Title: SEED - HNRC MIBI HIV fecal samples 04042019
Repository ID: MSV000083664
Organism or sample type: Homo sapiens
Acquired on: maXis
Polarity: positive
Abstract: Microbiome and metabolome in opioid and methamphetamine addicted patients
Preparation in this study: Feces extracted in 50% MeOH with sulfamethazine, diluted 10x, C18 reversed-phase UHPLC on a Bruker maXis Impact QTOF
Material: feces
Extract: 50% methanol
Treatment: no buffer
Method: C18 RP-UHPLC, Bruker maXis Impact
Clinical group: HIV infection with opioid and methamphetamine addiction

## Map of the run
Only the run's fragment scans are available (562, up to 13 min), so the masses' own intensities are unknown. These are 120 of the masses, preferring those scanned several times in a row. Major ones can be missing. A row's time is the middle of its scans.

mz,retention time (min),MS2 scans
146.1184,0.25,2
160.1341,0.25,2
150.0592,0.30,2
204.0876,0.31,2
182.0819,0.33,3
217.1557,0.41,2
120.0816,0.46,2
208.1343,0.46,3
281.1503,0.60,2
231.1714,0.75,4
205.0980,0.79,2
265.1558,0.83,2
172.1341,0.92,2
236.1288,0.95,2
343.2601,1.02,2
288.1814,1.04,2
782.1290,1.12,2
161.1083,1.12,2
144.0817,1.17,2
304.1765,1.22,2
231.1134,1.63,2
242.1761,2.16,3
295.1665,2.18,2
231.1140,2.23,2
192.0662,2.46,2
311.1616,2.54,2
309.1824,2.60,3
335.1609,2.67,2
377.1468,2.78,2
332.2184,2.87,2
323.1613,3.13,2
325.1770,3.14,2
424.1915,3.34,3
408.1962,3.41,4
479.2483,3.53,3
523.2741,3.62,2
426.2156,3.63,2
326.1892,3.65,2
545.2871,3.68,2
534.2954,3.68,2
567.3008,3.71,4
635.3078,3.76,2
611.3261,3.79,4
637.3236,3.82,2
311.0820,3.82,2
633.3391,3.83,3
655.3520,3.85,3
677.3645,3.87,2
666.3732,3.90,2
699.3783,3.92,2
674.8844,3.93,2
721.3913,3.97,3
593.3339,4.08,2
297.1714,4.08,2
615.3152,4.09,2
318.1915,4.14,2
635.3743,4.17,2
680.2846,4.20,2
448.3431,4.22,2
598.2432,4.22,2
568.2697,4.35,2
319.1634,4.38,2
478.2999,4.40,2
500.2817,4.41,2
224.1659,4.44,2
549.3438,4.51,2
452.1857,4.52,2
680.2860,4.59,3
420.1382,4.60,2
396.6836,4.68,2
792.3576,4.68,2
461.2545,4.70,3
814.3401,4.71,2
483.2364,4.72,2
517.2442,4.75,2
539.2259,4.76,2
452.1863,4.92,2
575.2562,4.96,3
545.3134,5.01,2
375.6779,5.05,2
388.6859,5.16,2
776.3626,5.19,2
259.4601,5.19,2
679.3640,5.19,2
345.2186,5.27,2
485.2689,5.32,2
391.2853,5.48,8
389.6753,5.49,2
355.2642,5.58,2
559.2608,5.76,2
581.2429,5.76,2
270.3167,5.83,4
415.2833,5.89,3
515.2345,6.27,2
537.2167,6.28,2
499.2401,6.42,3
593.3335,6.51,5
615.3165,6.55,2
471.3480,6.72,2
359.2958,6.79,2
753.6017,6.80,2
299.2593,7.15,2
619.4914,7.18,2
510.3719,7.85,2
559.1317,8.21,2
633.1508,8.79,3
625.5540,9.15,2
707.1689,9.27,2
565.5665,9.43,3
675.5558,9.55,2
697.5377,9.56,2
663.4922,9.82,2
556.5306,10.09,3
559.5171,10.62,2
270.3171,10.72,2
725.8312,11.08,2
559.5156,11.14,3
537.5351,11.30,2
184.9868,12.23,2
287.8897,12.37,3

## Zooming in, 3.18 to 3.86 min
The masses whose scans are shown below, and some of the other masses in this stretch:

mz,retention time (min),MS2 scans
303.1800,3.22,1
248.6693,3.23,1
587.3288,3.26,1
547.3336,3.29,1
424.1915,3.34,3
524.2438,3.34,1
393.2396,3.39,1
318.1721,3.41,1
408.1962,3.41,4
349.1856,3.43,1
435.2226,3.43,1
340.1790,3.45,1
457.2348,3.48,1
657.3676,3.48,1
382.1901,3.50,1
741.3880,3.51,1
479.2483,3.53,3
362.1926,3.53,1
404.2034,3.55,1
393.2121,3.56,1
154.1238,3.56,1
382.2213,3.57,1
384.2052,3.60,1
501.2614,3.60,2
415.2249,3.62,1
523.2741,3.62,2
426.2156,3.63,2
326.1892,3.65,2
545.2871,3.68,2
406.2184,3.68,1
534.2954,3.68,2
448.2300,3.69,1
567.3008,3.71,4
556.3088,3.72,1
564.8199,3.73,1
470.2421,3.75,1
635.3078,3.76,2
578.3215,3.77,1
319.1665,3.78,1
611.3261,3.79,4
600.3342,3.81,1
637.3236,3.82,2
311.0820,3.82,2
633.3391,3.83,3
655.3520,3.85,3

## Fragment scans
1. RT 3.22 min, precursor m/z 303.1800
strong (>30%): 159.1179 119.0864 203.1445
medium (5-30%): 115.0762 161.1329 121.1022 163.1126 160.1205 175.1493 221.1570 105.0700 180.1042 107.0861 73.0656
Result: Ion C15H27O6+, likely [M+H]+ of C15H26O6; structure open.
Peak assignments:
  73.0656 = C4H9O+
  105.0700 = C8H9+
  107.0861 = C8H11+
  115.0762 = C6H11O2+
  119.0864 = C9H11+
  121.1022 = C9H13+
  159.1179 = C12H15+
  161.1329 = C12H17+
  163.1126 = C11H15O+
  175.1493 = C13H19+
  203.1445 = C14H19O+

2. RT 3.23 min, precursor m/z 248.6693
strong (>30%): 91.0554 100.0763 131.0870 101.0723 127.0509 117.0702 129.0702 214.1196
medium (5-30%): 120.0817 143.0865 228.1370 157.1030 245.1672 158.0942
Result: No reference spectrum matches. No formula scored well.

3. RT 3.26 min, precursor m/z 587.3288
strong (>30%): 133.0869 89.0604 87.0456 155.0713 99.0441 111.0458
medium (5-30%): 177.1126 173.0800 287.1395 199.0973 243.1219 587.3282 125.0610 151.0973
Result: Tentative composition C26H51O14+.
Peak assignments:
  89.0604 = C4H9O2+
  99.0441 = C5H7O2+
  125.0610 = C7H9O2+
  133.0869 = C6H13O3+
  151.0973 = C6H15O4+
  155.0713 = C8H11O3+
  177.1126 = C8H17O4+
  199.0973 = C10H15O4+
  587.3282 = precursor

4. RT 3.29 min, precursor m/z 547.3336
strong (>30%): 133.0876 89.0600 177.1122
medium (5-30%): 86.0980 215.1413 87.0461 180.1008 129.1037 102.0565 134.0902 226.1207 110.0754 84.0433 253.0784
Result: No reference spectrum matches. No formula scored well. Fragments with one fitting formula: 133.0876 C6H13O3+, 129.1037 C6H13N2O+, 102.0565 C4H8NO2+, 89.0600 C4H9O2+.

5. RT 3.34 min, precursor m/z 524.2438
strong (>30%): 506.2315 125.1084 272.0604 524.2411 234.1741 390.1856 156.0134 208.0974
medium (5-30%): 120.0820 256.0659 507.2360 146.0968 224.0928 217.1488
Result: Tentative composition C25H38N3O7S+. Likely class: Benzene and substituted derivatives.
Peak assignments:
  120.0820 = C8H10N+
  125.1084 = C7H13N2+
  146.0968 = C10H12N+
  208.0974 = C11H14NO3+
  224.0928 = C11H14NO4+
  234.1741 = C14H22N2O+•
  256.0659 = C11H14NO4S+
  272.0604 = C11H14NO5S+
  506.2315 = C25H36N3O6S+ (loss of H2O)
  524.2411 = precursor

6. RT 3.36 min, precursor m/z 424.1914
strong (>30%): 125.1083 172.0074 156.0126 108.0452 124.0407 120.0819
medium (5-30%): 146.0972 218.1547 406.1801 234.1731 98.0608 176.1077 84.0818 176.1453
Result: Ion C20H30N3O5S+, likely [M+H]+ of C20H29N3O5S; structure open. Likely class: Benzene and substituted derivatives.
Peak assignments:
  84.0818 = C5H10N+
  98.0608 = C5H8NO+
  108.0452 = C6H6NO+
  120.0819 = C8H10N+
  124.0407 = C6H6NO2+
  125.1083 = C7H13N2+
  146.0972 = C10H12N+
  156.0126 = C6H6NO2S+
  172.0074 = C6H6NO3S+
  176.1077 = C11H14NO+
  176.1453 = C12H18N+
  218.1547 = C14H20NO+
  234.1731 = C14H22N2O+•
  406.1801 = C20H28N3O4S+ (loss of H2O)

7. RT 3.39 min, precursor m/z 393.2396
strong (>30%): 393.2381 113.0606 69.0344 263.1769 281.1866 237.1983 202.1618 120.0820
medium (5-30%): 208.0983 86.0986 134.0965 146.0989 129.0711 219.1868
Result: [M+H]+ of C21H32N2O5; best candidate, uncertain: CC(C)CNCC(O)C(Cc1ccccc1)NC(=O)OC1COC2OCCC12. Likely class: Benzene and substituted derivatives.
Structure candidates for C21H32N2O5 [M+H]+, most likely first:
  55% CC(C)CNCC(O)C(Cc1ccccc1)NC(=O)OC1COC2OCCC12
  45% other
Peak assignments:
  69.0344 = C4H5O+
  113.0606 = C6H9O2+
  120.0820 = C8H10N+
  129.0711 = C10H9+
  134.0965 = C9H12N+
  208.0983 = C11H14NO3+
  219.1868 = C14H23N2+
  237.1983 = C14H25N2O+
  263.1769 = C15H23N2O2+
  281.1866 = C15H25N2O3+
  393.2381 = precursor

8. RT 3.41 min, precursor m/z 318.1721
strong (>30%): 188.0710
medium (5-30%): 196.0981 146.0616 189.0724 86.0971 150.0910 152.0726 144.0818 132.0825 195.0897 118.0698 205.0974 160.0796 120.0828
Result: Tentative composition C18H24NO4+. This scan alone may not settle the call.
Peak assignments:
  86.0971 = C5H12N+
  132.0825 = C9H10N+
  144.0818 = C10H10N+
  146.0616 = C9H8NO+
  188.0710 = C11H10NO2+
  196.0981 = C10H14NO3+

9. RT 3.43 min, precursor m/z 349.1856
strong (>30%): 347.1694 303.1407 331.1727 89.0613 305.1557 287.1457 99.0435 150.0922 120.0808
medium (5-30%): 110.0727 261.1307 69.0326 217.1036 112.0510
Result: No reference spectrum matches. No formula scored well. Fragments with one fitting formula: 120.0808 C8H10N+.

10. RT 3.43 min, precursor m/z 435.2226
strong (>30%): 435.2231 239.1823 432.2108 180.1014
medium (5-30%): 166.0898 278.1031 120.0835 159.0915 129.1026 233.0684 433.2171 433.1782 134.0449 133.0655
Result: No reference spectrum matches. No formula scored well.

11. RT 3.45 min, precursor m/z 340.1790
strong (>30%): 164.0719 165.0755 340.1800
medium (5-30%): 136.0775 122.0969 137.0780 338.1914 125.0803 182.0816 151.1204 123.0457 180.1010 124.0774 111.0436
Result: Tentative composition C14H30NO6S+. This scan alone may not settle the call.
Peak assignments:
  122.0969 = C8H12N+
  124.0774 = C7H10NO+
  164.0719 = C9H10NO2+
  182.0816 = C9H12NO3+
  340.1800 = precursor

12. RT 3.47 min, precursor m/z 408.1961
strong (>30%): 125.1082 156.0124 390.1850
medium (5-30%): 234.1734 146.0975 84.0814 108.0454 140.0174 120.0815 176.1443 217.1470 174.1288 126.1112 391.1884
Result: [M+H]+ of C20H29N3O4S; best candidate, uncertain: CC(C)(O)CN(CC(O)C(N)Cc1ccccc1)S(=O)(=O)c1ccc(N)cc1. Likely class: Benzene and substituted derivatives.
Structure candidates for C20H29N3O4S [M+H]+, most likely first:
  54% CC(C)(O)CN(CC(O)C(N)Cc1ccccc1)S(=O)(=O)c1ccc(N)cc1
  46% other
Peak assignments:
  84.0814 = C5H10N+
  108.0454 = C6H6NO+
  120.0815 = C8H10N+
  125.1082 = C7H13N2+
  140.0174 = C6H6NOS+
  146.0975 = C10H12N+
  156.0124 = C6H6NO2S+
  174.1288 = C12H16N+
  176.1443 = C12H18N+
  217.1470 = C14H19NO+•
  234.1734 = C14H22N2O+•
  390.1850 = C20H28N3O3S+ (loss of H2O)

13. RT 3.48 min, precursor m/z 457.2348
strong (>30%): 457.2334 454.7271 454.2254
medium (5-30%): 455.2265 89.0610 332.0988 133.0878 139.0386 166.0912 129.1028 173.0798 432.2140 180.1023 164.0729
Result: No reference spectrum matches. No formula scored well. Fragments with one fitting formula: 89.0610 C4H9O2+.

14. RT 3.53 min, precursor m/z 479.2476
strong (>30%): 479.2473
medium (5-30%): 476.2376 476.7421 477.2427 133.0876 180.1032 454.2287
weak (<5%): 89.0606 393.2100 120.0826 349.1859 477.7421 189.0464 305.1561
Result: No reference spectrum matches. No formula scored well. Fragments with one fitting formula: 133.0876 C6H13O3+, 89.0606 C4H9O2+.

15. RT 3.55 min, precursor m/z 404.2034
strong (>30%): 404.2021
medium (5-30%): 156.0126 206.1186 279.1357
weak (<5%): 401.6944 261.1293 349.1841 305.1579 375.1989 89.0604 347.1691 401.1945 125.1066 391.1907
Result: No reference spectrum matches. No formula scored well. Fragments with one fitting formula: 89.0604 C4H9O2+.

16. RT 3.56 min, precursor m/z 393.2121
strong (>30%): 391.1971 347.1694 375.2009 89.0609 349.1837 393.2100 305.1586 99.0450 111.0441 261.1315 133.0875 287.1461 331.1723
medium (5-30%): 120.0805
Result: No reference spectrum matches. No formula scored well. Losses from the precursor: H2O to 375.2009, C2H6O to 347.1694. Fragments with one fitting formula: 133.0875 C6H13O3+, 99.0450 C5H7O2+, 89.0609 C4H9O2+.

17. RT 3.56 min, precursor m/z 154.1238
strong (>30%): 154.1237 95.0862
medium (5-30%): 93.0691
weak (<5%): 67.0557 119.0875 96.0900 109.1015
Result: Tentative composition C9H16NO+. Possibly formed in the source.
Peak assignments:
  95.0862 = C7H11+ (loss of C2H5NO)
  109.1015 = C8H13+ (loss of CH3NO)
  154.1237 = precursor

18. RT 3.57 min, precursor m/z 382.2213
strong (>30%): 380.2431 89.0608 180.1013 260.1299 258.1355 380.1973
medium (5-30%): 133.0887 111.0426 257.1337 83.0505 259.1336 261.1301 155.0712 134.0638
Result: Tentative composition C20H32NO6+. This scan alone may not settle the call.

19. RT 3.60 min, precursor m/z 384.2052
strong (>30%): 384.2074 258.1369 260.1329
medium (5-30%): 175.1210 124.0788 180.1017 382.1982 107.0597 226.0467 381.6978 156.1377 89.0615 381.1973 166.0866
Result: Tentative composition C23H27N3NaO+. This scan alone may not settle the call.

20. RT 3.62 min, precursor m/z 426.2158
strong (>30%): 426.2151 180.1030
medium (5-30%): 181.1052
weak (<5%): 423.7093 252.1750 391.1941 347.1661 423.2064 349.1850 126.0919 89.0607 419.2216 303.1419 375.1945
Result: Ion C22H28N5O4+, likely [M+H]+ of C22H27N5O4; structure open. This scan alone may not settle the call.
Peak assignments:
  126.0919 = C7H12NO+
  180.1030 = C10H14NO2+
  252.1750 = C18H22N+
  426.2151 = precursor

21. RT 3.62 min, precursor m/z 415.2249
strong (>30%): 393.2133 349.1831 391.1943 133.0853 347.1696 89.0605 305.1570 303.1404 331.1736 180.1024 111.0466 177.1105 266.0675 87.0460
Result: The ion is C23H31N2O5+. This scan alone may not settle the call.

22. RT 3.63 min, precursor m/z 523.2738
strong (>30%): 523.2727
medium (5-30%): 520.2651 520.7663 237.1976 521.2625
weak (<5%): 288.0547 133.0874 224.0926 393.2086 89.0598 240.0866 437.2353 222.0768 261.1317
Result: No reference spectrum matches. No formula scored well. Fragments with one fitting formula: 133.0874 C6H13O3+, 89.0598 C4H9O2+.

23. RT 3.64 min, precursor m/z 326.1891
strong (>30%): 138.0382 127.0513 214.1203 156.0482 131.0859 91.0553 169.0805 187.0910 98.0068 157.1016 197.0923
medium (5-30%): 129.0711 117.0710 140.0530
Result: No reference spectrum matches. No formula scored well. Fragments with one fitting formula: 157.1016 C12H13+, 131.0859 C10H11+, 129.0711 C10H9+, 117.0710 C9H9+, 91.0553 C7H7+.

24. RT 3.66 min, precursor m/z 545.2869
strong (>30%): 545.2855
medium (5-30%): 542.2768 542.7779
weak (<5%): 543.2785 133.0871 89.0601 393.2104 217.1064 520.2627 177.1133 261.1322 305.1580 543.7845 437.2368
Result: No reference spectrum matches. No formula scored well. Fragments with one fitting formula: 133.0871 C6H13O3+, 89.0601 C4H9O2+.

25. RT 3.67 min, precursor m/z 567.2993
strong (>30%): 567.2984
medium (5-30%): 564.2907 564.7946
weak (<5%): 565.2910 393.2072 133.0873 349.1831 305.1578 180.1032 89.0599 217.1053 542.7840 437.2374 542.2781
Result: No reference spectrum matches. No formula scored well. Fragments with one fitting formula: 133.0873 C6H13O3+, 89.0599 C4H9O2+.

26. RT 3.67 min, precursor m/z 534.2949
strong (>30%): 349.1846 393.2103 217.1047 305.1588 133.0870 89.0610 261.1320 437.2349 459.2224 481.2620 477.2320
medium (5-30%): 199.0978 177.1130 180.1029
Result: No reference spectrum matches. No formula scored well. Fragments with one fitting formula: 133.0870 C6H13O3+, 89.0610 C4H9O2+.

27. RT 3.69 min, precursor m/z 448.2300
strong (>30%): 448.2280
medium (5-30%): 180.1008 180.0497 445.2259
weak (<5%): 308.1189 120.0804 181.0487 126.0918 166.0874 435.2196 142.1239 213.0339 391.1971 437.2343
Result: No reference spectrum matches. No formula scored well. Fragments with one fitting formula: 142.1239 C8H16NO+.

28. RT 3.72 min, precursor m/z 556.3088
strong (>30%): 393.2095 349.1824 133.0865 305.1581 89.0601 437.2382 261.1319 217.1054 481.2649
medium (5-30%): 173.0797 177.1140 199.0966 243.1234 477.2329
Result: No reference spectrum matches. No formula scored well. Fragments with one fitting formula: 89.0601 C4H9O2+.

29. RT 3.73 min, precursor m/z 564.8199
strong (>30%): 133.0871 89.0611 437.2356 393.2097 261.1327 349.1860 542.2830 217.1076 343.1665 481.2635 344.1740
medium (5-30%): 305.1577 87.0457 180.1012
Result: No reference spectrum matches. No formula scored well. Fragments with one fitting formula: 133.0871 C6H13O3+, 89.0611 C4H9O2+.

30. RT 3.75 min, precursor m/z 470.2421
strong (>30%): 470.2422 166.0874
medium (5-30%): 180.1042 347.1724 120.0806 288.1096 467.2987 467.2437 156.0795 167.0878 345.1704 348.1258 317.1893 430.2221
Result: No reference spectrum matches. No formula scored well. Fragments with one fitting formula: 120.0806 C8H10N+.

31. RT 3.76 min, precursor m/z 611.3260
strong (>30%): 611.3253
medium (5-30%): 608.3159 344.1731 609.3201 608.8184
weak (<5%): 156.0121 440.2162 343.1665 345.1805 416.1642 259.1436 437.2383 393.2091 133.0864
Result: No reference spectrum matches. No formula scored well.

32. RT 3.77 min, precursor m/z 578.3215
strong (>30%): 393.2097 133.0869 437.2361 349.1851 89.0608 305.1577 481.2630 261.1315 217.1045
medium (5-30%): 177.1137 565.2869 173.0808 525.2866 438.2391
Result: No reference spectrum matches. No formula scored well. Fragments with one fitting formula: 133.0869 C6H13O3+, 89.0608 C4H9O2+.

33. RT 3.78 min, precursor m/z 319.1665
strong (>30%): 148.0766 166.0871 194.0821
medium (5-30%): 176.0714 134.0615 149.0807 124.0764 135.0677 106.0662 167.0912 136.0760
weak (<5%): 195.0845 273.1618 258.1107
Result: Ion C17H23N2O4+, likely [M+H]+ of C17H22N2O4; structure open.
Peak assignments:
  106.0662 = C7H8N+
  124.0764 = C7H10NO+
  134.0615 = C8H8NO+
  136.0760 = C8H10NO+
  148.0766 = C9H10NO+
  166.0871 = C9H12NO2+
  176.0714 = C10H10NO2+
  194.0821 = C10H12NO3+
  273.1618 = C16H21N2O2+ (loss of CH2O2)

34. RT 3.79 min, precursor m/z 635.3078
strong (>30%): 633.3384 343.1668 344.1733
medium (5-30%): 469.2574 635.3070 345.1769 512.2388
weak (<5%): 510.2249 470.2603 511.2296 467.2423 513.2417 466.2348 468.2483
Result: Tentative composition C34H43N4O8+. This scan alone may not settle the call.
Peak assignments:
  343.1668 = C19H23N2O4+
  344.1733 = C16H26NO7+
  469.2574 = C23H37N2O8+
  512.2388 = C27H34N3O7+
  635.3070 = precursor

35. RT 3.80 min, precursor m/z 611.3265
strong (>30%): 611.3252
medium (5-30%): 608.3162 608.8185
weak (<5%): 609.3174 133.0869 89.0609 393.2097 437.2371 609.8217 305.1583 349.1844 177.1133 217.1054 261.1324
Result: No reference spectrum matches. No formula scored well. Fragments with one fitting formula: 133.0869 C6H13O3+, 89.0609 C4H9O2+.

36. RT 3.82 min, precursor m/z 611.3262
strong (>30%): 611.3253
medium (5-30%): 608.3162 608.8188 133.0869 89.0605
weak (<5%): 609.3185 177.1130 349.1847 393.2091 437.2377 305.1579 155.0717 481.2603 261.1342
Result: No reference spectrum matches. No formula scored well. Fragments with one fitting formula: 155.0717 C8H11O3+, 133.0869 C6H13O3+, 89.0605 C4H9O2+.

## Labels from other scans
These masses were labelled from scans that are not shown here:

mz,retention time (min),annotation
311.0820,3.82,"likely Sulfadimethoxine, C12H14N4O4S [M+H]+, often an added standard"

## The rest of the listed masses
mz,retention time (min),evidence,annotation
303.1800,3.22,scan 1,probably C15H26O6 [M+H]+
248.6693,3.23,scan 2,no label
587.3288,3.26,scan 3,tentatively C26H51O14+
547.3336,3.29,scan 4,no label
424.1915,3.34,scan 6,probably C20H29N3O5S [M+H]+
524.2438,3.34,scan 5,tentatively C25H38N3O7S+
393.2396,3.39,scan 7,"tentatively CC(C)CNCC(O)C(Cc1ccccc1)NC(=O)OC1COC2OCCC12, C21H32N2O5 [M+H]+"
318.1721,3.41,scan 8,tentatively C18H24NO4+
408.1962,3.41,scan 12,"tentatively CC(C)(O)CN(CC(O)C(N)Cc1ccccc1)S(=O)(=O)c1ccc(N)cc1, C20H29N3O4S [M+H]+"
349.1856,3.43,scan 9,no label
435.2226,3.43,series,"likely an ethoxylated polymer, in a series with steps of C2H4O"
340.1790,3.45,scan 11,tentatively C14H30NO6S+
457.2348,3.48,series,"likely an ethoxylated polymer, in a series with steps of C2H4O"
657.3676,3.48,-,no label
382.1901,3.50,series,"likely an ethoxylated polymer, in a series with steps of C2H4O"
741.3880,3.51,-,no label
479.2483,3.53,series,"likely an ethoxylated polymer, in a series with steps of C2H4O"
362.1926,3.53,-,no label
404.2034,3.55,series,"likely an ethoxylated polymer, in a series with steps of C2H4O"
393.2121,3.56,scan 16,no label
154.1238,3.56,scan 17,tentatively C9H16NO+
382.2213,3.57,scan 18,tentatively C20H32NO6+
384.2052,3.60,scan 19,tentatively C23H27N3NaO+
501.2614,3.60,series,"likely an ethoxylated polymer, in a series with steps of C2H4O"
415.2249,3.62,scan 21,probably C23H31N2O5+
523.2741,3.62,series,"likely an ethoxylated polymer, in a series with steps of C2H4O"
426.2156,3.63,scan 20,probably C22H27N5O4 [M+H]+
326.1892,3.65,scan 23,no label
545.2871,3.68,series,"likely an ethoxylated polymer, in a series with steps of C2H4O"
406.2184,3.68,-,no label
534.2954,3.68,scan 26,no label
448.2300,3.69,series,"likely an ethoxylated polymer, in a series with steps of C2H4O"
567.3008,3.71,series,"likely an ethoxylated polymer, in a series with steps of C2H4O"
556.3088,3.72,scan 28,no label
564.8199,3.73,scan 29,no label
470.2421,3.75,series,"likely an ethoxylated polymer, in a series with steps of C2H4O"
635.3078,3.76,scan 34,tentatively C34H43N4O8+
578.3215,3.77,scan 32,no label
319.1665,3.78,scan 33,probably C17H22N2O4 [M+H]+
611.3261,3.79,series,"likely an ethoxylated polymer, in a series with steps of C2H4O"
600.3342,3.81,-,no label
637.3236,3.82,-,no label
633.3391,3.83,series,"likely an ethoxylated polymer, in a series with steps of C2H4O"
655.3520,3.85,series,"likely an ethoxylated polymer, in a series with steps of C2H4O"